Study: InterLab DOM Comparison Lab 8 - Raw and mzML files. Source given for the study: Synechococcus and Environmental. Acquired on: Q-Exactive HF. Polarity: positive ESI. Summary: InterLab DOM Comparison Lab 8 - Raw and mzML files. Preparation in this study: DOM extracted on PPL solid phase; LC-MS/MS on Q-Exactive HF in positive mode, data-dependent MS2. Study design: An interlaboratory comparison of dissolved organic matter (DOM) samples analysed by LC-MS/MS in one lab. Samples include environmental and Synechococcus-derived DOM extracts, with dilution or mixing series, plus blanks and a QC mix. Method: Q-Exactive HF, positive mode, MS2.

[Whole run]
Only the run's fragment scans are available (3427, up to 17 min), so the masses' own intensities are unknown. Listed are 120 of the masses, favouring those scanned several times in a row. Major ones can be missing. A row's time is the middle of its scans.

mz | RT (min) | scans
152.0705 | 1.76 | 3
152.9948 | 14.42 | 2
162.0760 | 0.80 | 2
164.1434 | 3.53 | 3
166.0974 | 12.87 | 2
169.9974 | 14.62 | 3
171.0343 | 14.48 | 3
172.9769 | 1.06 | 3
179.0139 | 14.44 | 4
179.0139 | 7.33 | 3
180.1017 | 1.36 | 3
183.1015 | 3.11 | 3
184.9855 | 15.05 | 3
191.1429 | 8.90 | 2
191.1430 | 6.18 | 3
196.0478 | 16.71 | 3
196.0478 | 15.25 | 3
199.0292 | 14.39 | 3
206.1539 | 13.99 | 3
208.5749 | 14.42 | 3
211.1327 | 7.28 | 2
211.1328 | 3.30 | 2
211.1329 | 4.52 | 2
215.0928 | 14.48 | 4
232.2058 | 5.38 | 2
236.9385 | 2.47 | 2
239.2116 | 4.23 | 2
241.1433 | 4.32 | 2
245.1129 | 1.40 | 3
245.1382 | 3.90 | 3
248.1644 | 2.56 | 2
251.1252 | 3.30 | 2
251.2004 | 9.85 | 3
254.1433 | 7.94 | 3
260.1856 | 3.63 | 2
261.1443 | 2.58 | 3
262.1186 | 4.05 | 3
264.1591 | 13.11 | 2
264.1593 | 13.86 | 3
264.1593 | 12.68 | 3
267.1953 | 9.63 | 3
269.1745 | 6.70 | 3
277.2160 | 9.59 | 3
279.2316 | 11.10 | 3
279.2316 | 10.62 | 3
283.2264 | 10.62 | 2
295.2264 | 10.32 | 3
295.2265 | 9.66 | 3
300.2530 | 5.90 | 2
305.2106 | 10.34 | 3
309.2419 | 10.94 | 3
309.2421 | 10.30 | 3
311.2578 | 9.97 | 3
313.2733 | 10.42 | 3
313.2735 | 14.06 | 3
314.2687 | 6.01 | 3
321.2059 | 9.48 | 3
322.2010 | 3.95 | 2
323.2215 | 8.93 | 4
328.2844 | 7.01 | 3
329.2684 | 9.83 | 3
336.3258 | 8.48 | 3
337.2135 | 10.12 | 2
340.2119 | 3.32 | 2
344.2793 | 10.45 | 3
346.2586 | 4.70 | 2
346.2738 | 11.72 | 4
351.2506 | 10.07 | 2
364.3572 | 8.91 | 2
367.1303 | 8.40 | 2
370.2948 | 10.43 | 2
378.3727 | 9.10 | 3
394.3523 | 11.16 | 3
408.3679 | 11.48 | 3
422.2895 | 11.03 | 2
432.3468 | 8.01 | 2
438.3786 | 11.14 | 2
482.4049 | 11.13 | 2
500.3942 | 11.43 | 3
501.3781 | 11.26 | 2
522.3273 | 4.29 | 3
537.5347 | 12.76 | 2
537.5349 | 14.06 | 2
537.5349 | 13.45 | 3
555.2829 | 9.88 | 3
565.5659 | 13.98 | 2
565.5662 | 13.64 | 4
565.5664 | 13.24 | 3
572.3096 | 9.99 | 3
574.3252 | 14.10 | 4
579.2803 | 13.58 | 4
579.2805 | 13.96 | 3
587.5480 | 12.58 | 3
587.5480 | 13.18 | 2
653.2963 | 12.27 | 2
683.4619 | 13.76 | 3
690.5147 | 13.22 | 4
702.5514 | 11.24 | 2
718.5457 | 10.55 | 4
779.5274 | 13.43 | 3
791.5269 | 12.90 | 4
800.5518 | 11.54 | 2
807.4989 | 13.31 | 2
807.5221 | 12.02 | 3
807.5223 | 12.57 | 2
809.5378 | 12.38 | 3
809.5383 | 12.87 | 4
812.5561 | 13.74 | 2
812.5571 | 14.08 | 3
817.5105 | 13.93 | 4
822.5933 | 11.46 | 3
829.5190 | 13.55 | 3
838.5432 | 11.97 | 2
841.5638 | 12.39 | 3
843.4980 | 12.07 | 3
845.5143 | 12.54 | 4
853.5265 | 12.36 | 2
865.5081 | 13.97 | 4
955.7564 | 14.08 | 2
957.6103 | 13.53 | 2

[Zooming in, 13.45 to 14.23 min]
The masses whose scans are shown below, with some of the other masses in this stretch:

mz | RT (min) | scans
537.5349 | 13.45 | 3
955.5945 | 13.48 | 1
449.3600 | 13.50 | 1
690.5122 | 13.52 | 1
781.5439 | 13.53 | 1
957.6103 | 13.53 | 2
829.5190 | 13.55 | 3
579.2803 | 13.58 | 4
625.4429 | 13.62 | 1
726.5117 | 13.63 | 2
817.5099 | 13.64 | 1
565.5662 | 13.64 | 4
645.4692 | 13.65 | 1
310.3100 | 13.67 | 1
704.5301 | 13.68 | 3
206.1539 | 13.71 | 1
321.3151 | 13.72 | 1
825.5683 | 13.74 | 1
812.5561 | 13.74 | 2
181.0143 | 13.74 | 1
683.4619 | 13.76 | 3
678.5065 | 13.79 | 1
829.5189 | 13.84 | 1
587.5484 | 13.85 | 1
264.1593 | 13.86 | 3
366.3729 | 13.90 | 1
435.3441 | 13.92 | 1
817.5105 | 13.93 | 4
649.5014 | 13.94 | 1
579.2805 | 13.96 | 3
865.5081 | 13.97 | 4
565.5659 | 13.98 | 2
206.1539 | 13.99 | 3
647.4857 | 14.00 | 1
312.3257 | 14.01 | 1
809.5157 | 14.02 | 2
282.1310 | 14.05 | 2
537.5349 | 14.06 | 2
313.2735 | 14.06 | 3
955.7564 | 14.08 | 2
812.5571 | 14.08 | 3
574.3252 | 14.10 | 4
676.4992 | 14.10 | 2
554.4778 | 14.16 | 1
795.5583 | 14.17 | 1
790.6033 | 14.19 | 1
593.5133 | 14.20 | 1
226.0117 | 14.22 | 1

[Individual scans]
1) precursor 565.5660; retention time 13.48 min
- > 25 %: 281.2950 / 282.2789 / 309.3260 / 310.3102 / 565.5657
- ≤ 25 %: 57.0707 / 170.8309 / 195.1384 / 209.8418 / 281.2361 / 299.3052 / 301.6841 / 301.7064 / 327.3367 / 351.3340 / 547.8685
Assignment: [M+H]+ of C36H72N2O2; probably N-[2-(hexadecanoylamino)ethyl]octadecanamide, CCCCCCCCCCCCCCCCCC(=O)NCCNC(=O)CCCCCCCCCCCCCCC or a near isomer. Confidence 0.72. Class: Fatty Acyls.
Peak assignments:
281.2950 = C18H37N2+
282.2789 = C18H36NO+
309.3260 = C20H41N2+
310.3102 = C20H40NO+
327.3367 = C20H43N2O+
565.5657 = C36H73N2O2+ precursor

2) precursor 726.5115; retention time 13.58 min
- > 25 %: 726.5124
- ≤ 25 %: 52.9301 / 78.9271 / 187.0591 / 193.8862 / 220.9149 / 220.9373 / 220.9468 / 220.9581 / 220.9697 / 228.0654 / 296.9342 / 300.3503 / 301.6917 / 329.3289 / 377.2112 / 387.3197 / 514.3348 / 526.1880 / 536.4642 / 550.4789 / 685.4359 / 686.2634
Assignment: Best ion formula, uncertain: C38H73NNaO10+. This scan alone may not settle the call.

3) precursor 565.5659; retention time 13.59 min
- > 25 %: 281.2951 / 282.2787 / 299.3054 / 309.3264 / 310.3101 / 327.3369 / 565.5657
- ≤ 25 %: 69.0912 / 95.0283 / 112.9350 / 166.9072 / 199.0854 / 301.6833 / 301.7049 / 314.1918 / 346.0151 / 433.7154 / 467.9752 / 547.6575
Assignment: [M+H]+ of C36H72N2O2; probably N-[2-(hexadecanoylamino)ethyl]octadecanamide, CCCCCCCCCCCCCCCCCC(=O)NCCNC(=O)CCCCCCCCCCCCCCC or a near isomer. Confidence 0.72.
Peak assignments:
281.2951 = C18H37N2+
282.2787 = C18H36NO+
299.3054 = C18H39N2O+
309.3264 = C20H41N2+
310.3101 = C20H40NO+
327.3369 = C20H43N2O+
565.5657 = C36H73N2O2+ precursor

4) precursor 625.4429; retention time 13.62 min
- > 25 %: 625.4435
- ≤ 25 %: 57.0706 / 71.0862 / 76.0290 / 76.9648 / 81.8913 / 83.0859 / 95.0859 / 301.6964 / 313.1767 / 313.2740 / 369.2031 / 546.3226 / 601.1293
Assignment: Best ion formula, uncertain: C37H62NaO6+. Another ion of the same compound would help confirm this.

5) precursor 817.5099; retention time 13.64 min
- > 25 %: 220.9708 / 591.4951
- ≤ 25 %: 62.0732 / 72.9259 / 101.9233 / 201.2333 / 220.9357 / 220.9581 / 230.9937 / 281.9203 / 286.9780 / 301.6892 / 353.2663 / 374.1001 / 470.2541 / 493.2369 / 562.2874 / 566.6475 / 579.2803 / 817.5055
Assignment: Tentatively the lipid SQDG 32:0 (C41H78O12S, [M+Na]+). This scan alone may not settle the call. Confidence 0.64.
Peak assignments:
220.9357 = C3H2NaO8S+
353.2663 = C19H38NaO4+
579.2803 = C25H48NaO11S+
817.5055 = C41H78NaO12S+ precursor

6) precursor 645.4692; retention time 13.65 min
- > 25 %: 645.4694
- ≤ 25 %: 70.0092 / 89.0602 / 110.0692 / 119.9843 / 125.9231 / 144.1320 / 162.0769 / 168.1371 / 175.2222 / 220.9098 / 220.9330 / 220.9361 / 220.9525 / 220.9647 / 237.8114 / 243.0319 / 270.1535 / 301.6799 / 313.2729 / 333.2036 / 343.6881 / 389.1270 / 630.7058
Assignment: Best ion formula, uncertain: C37H66NaO7+. This scan alone may not settle the call.

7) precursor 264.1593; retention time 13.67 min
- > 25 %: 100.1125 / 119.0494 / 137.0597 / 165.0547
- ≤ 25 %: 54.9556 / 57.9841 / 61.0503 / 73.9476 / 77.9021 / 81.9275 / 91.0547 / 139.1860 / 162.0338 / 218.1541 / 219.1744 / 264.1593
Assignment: C15H22NO3+; most likely C15H21NO3 as [M+H]+. No structure assigned. Confidence 0.98. Class: Carboxylic acids and derivatives.
Peak assignments:
91.0547 = C7H7+
100.1125 = C6H14N+
119.0494 = C8H7O+
137.0597 = C8H9O2+
165.0547 = C9H9O3+ (loss of C6H13N)
218.1541 = C14H20NO+ (loss of CH2O2)
264.1593 = C15H22NO3+ precursor
Structure candidates for C15H21NO3 [M+H]+, most likely first:
0.21 2-(cyclohexylamino)-2-(4-hydroxyphenyl)propanoic acid, CC(NC1CCCCC1)(C(=O)O)c1ccc(O)cc1
0.79 other

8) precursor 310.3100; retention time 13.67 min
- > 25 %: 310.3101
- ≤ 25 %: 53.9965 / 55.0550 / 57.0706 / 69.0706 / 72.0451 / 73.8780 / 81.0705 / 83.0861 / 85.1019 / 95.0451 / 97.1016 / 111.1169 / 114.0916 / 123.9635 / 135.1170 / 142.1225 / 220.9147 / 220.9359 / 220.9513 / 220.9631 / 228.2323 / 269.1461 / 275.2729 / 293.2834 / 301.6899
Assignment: Best ion formula, uncertain: C20H40NO+. May be an in-source fragment. Confidence 0.83.
Peak assignments:
55.0550 = C4H7+
57.0706 = C4H9+
69.0706 = C5H9+
72.0451 = C3H6NO+
81.0705 = C6H9+
83.0861 = C6H11+
85.1019 = C6H13+
97.1016 = C7H13+
111.1169 = C8H15+
114.0916 = C6H12NO+
135.1170 = C10H15+
142.1225 = C8H16NO+
228.2323 = C14H30NO+ (loss of C6H10)
275.2729 = C20H35+ (loss of H2O + NH3)
310.3101 = C20H40NO+ precursor

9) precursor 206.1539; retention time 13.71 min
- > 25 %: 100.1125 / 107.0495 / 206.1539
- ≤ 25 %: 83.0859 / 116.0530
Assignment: C13H20NO+; most likely C13H19NO as [M+H]+. No structure assigned. Confidence 0.98. Class: Phenols.
Peak assignments:
100.1125 = C6H14N+
107.0495 = C7H7O+ (loss of C6H13N)
206.1539 = C13H20NO+ precursor
Structure candidates for C13H19NO [M+H]+, most likely first:
0.46 2-[(cyclohexylamino)methyl]phenol, Oc1ccccc1CNC1CCCCC1
0.54 other

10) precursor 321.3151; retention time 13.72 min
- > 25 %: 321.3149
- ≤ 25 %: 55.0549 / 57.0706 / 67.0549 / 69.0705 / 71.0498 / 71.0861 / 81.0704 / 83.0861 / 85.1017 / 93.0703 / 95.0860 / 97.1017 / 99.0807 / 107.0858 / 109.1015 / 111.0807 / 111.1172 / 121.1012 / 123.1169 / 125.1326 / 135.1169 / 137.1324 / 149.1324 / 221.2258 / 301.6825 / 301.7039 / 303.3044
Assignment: Composition C22H41O+; not identified further. Confidence 1.00. Class: Fatty Acyls.
Peak assignments:
55.0549 = C4H7+
57.0706 = C4H9+
67.0549 = C5H7+
69.0705 = C5H9+
71.0498 = C4H7O+
71.0861 = C5H11+
81.0704 = C6H9+
83.0861 = C6H11+
85.1017 = C6H13+
93.0703 = C7H9+
95.0860 = C7H11+
97.1017 = C7H13+
99.0807 = C6H11O+
107.0858 = C8H11+
109.1015 = C8H13+
111.0807 = C7H11O+
111.1172 = C8H15+
121.1012 = C9H13+
123.1169 = C9H15+
125.1326 = C9H17+
135.1169 = C10H15+
137.1324 = C10H17+
149.1324 = C11H17+
221.2258 = C16H29+
303.3044 = C22H39+ (loss of H2O)
321.3149 = C22H41O+ precursor

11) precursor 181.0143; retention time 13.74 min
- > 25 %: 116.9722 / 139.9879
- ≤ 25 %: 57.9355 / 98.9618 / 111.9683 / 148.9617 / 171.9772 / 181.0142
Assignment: Reads as inorganic or metal-containing ion. Confidence 0.80.

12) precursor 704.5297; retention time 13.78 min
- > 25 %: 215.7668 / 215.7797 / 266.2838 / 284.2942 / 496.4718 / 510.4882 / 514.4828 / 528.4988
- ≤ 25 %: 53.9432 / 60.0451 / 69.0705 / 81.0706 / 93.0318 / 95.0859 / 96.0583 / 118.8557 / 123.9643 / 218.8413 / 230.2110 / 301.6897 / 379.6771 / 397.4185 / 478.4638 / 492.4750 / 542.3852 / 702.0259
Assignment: C38H74NO10+; most likely C38H73NO10 as [M+H]+. No structure assigned. Confidence 0.88.
Peak assignments:
60.0451 = C2H6NO+
69.0705 = C5H9+
81.0706 = C6H9+
95.0859 = C7H11+
230.2110 = C13H28NO2+
266.2838 = C18H36N+
478.4638 = C31H60NO2+
496.4718 = C31H62NO3+
510.4882 = C32H64NO3+
514.4828 = C31H64NO4+
528.4988 = C32H66NO4+
Structure candidates for C38H73NO10 [M+H]+, most likely first:
0.49 Alpha-Galactouronosylceramide II, CCCCCCCCCCCCCCCC(O)C(COC1OC(C(=O)O)C(O)C(O)C1O)NC(=O)C(O)CCCCCCCCCCCC
0.51 other

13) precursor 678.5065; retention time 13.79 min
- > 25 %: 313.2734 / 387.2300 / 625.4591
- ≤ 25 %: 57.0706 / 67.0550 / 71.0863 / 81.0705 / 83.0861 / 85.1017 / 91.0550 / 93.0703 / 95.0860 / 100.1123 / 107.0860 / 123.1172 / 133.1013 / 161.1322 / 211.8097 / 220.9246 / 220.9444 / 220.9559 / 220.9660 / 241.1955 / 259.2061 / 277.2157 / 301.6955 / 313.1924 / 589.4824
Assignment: Small ions: 133.1013 C10H13+, 123.1172 C9H15+, 107.0860 C8H11+, 100.1123 C6H14N+, 95.0860 C7H11+, 93.0703 C7H9+, 85.1017 C6H13+, 83.0861 C6H11+, 81.0705 C6H9+.

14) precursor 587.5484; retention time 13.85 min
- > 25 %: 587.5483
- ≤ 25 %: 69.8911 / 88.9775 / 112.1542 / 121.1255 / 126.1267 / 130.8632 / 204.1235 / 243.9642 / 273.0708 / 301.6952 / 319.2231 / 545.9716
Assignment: Reads as inorganic or metal-containing ion. This scan alone may not settle the call. Confidence 0.78.

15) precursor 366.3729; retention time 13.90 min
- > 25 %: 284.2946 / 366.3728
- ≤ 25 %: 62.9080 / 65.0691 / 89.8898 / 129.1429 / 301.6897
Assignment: Composition C24H48NO+; not identified further. Confidence 0.92.
Peak assignments:
284.2946 = C18H38NO+ (loss of C6H10)
366.3728 = C24H48NO+ precursor
Structure candidates for C24H47NO [M+H]+, most likely first:
0.17 N-cyclohexyloctadecanamide, CCCCCCCCCCCCCCCCCC(=O)NC1CCCCC1
0.03 N-(3-ethylcyclobutyl)octadecanamide, CCCCCCCCCCCCCCCCCC(=O)NC1CC(CC)C1
0.80 other

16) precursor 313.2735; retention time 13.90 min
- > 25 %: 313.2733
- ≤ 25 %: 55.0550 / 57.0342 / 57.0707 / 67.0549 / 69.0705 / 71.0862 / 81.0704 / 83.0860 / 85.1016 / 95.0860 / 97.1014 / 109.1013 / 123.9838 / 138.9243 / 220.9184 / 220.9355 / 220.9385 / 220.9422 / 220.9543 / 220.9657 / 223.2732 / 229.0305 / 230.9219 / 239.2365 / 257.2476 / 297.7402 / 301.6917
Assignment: Likely the lipid MG 16:0 (C19H38O4, [M+H-H2O]+). Confidence 0.88.
Peak assignments:
55.0550 = C4H7+
57.0342 = C3H5O+
57.0707 = C4H9+
67.0549 = C5H7+
69.0705 = C5H9+
71.0862 = C5H11+
81.0704 = C6H9+
83.0860 = C6H11+
85.1016 = C6H13+
95.0860 = C7H11+
97.1014 = C7H13+
109.1013 = C8H13+
239.2365 = C16H31O+ (loss of C3H6O2)
257.2476 = C16H33O2+ (loss of C3H4O)
313.2733 = C19H37O3+ precursor

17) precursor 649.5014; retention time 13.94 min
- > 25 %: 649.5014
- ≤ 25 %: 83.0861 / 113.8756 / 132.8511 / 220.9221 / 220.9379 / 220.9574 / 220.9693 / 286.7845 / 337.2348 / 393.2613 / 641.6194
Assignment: Reads as inorganic or metal-containing ion. Confidence 0.80.

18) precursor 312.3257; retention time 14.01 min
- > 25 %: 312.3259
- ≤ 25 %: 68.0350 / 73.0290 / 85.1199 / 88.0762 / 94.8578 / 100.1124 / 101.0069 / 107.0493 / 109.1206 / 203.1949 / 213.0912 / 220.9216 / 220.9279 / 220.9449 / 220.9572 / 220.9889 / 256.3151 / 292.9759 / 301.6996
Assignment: Best ion formula, uncertain: C20H42NO+. This scan alone may not settle the call.

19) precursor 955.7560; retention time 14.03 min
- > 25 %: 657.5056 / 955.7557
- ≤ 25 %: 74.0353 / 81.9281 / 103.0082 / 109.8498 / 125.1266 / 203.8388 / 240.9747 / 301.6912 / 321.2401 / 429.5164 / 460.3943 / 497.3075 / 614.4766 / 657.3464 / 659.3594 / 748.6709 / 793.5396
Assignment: Best ion formula, uncertain: C57H104NaO9+.
Peak assignments:
321.2401 = C18H34NaO3+
657.5056 = C39H70NaO6+
955.7557 = C57H104NaO9+ precursor

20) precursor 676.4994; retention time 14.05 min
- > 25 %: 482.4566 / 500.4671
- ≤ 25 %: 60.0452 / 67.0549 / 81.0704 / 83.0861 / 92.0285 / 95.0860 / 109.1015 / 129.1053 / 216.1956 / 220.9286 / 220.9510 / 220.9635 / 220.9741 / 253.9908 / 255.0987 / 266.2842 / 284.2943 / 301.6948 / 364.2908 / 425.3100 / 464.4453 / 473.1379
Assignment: C36H70NO10+; most likely C36H69NO10 as [M+H]+. No structure assigned. Confidence 0.93.
Peak assignments:
60.0452 = C2H6NO+
81.0704 = C6H9+
83.0861 = C6H11+
95.0860 = C7H11+
109.1015 = C8H13+
216.1956 = C12H26NO2+
266.2842 = C18H36N+
284.2943 = C18H38NO+
482.4566 = C30H60NO3+
500.4671 = C30H62NO4+
Structure candidates for C36H69NO10 [M+H]+, most likely first:
0.19 CCCCCCCCCCCCCCCC(O)C(COC1OC(C(=O)O)C(O)C(O)C1O)NC(=O)C(O)CCCCCCCCCC (in silico)
0.81 other

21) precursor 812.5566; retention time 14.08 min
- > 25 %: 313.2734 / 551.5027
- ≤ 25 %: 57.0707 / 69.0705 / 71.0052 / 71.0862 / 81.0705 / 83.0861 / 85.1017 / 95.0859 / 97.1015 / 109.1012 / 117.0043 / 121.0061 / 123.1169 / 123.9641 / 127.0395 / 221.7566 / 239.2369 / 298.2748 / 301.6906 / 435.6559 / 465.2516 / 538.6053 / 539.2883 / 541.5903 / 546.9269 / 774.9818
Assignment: Lipid: SQDG 16:0_16:0 (C41H78O12S, [M+NH4]+).
Peak assignments:
57.0707 = C4H9+
69.0705 = C5H9+
71.0862 = C5H11+
81.0705 = C6H9+
83.0861 = C6H11+
85.1017 = C6H13+
95.0859 = C7H11+
97.1015 = C7H13+
109.1012 = C8H13+
123.1169 = C9H15+
239.2369 = C16H31O+
313.2734 = C19H37O3+
465.2516 = C22H41O8S+
539.2883 = C25H47O10S+
551.5027 = C35H67O4+

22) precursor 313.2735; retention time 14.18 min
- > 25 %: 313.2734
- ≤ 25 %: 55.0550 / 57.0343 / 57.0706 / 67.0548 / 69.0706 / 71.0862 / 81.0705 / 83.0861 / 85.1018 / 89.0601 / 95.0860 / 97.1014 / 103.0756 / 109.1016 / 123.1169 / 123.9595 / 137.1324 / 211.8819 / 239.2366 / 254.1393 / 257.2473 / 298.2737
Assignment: Lipid MG 16:0 (C19H38O4, [M+H-H2O]+); chains and positions are not fixed. Confidence 0.92.
Peak assignments:
55.0550 = C4H7+
57.0343 = C3H5O+
57.0706 = C4H9+
67.0548 = C5H7+
69.0706 = C5H9+
71.0862 = C5H11+
81.0705 = C6H9+
83.0861 = C6H11+
85.1018 = C6H13+
95.0860 = C7H11+
97.1014 = C7H13+
103.0756 = C5H11O2+
109.1016 = C8H13+
123.1169 = C9H15+
137.1324 = C10H17+
239.2366 = C16H31O+ (loss of C3H6O2)
257.2473 = C16H33O2+ (loss of C3H4O)
313.2734 = C19H37O3+ precursor

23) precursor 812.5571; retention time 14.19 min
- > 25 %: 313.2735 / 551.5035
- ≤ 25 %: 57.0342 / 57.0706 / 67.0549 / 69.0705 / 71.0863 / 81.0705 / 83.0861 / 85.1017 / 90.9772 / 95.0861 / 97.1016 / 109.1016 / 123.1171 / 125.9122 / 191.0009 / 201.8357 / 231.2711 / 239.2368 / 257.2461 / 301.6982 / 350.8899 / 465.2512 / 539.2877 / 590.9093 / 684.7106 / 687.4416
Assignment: The fragments point to sulfoquinovosyldiacylglycerol: SQDG 16:0_16:0, C41H78O12S, [M+NH4]+.
Peak assignments:
57.0706 = C4H9+
71.0863 = C5H11+
81.0705 = C6H9+
83.0861 = C6H11+
85.1017 = C6H13+
95.0861 = C7H11+
109.1016 = C8H13+
123.1171 = C9H15+
239.2368 = C16H31O+
313.2735 = C19H37O3+
465.2512 = C22H41O8S+
551.5035 = C35H67O4+

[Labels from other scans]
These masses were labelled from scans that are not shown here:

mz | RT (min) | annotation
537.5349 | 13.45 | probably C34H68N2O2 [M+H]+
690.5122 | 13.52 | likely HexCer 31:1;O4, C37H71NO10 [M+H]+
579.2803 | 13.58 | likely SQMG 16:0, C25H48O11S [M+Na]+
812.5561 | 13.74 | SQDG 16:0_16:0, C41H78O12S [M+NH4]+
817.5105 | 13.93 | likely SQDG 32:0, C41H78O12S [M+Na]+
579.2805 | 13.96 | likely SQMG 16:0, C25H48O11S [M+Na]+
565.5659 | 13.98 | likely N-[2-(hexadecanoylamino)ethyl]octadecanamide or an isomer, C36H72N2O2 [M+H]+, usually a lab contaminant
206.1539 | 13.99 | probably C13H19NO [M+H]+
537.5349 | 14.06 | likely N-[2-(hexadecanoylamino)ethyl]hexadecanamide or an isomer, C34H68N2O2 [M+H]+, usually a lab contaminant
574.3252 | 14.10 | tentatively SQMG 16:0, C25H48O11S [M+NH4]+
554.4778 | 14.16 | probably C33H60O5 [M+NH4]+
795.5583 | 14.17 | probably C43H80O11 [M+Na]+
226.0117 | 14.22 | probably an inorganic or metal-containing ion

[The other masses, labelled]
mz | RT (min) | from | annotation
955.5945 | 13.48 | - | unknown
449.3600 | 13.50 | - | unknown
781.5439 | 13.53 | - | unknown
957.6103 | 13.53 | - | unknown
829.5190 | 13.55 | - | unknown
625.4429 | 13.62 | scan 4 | tentatively C37H62NaO6+
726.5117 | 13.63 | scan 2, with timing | probably [M+Na]+ of the molecule that gives 704.5301 (C38H73NO10)
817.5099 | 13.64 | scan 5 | tentatively SQDG 32:0, C41H78O12S [M+Na]+
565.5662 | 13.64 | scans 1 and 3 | likely N-[2-(hexadecanoylamino)ethyl]octadecanamide or an isomer, C36H72N2O2 [M+H]+, usually a lab contaminant
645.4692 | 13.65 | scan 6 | tentatively C37H66NaO7+
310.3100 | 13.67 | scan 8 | tentatively C20H40NO+
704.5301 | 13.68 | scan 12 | probably C38H73NO10 [M+H]+
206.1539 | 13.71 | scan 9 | probably C13H19NO [M+H]+
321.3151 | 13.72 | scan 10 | C22H41O+
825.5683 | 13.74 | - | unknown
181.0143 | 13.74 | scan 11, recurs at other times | probably an inorganic or metal-containing ion (perhaps background, or a peak's tail)
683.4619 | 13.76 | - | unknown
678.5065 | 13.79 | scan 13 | unknown
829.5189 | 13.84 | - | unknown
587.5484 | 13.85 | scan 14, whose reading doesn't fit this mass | unknown
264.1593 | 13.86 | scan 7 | probably C15H21NO3 [M+H]+
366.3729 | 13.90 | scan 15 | C24H48NO+
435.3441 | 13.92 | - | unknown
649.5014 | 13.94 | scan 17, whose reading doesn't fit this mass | unknown
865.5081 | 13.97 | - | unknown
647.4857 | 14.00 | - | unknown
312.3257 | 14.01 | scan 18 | tentatively C20H42NO+
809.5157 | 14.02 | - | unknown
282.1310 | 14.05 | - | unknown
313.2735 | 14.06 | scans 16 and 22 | likely MG 16:0, C19H38O4 [M+H-H2O]+
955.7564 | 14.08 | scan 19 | tentatively C57H104NaO9+
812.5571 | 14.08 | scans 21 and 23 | SQDG 16:0_16:0, C41H78O12S [M+NH4]+
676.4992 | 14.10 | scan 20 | probably C36H69NO10 [M+H]+
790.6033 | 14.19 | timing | probably [M+NH4]+ of the molecule that gives 795.5583 (C43H80O11)
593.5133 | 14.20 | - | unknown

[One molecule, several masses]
- At 13.68 min, 2 masses probably come from one molecule, C38H73NO10: 704.5301 [M+H]+ and 726.5117 [M+Na]+.
- At 14.17 min, 2 masses probably come from one molecule, C43H80O11: 795.5583 [M+Na]+ and 790.6033 [M+NH4]+.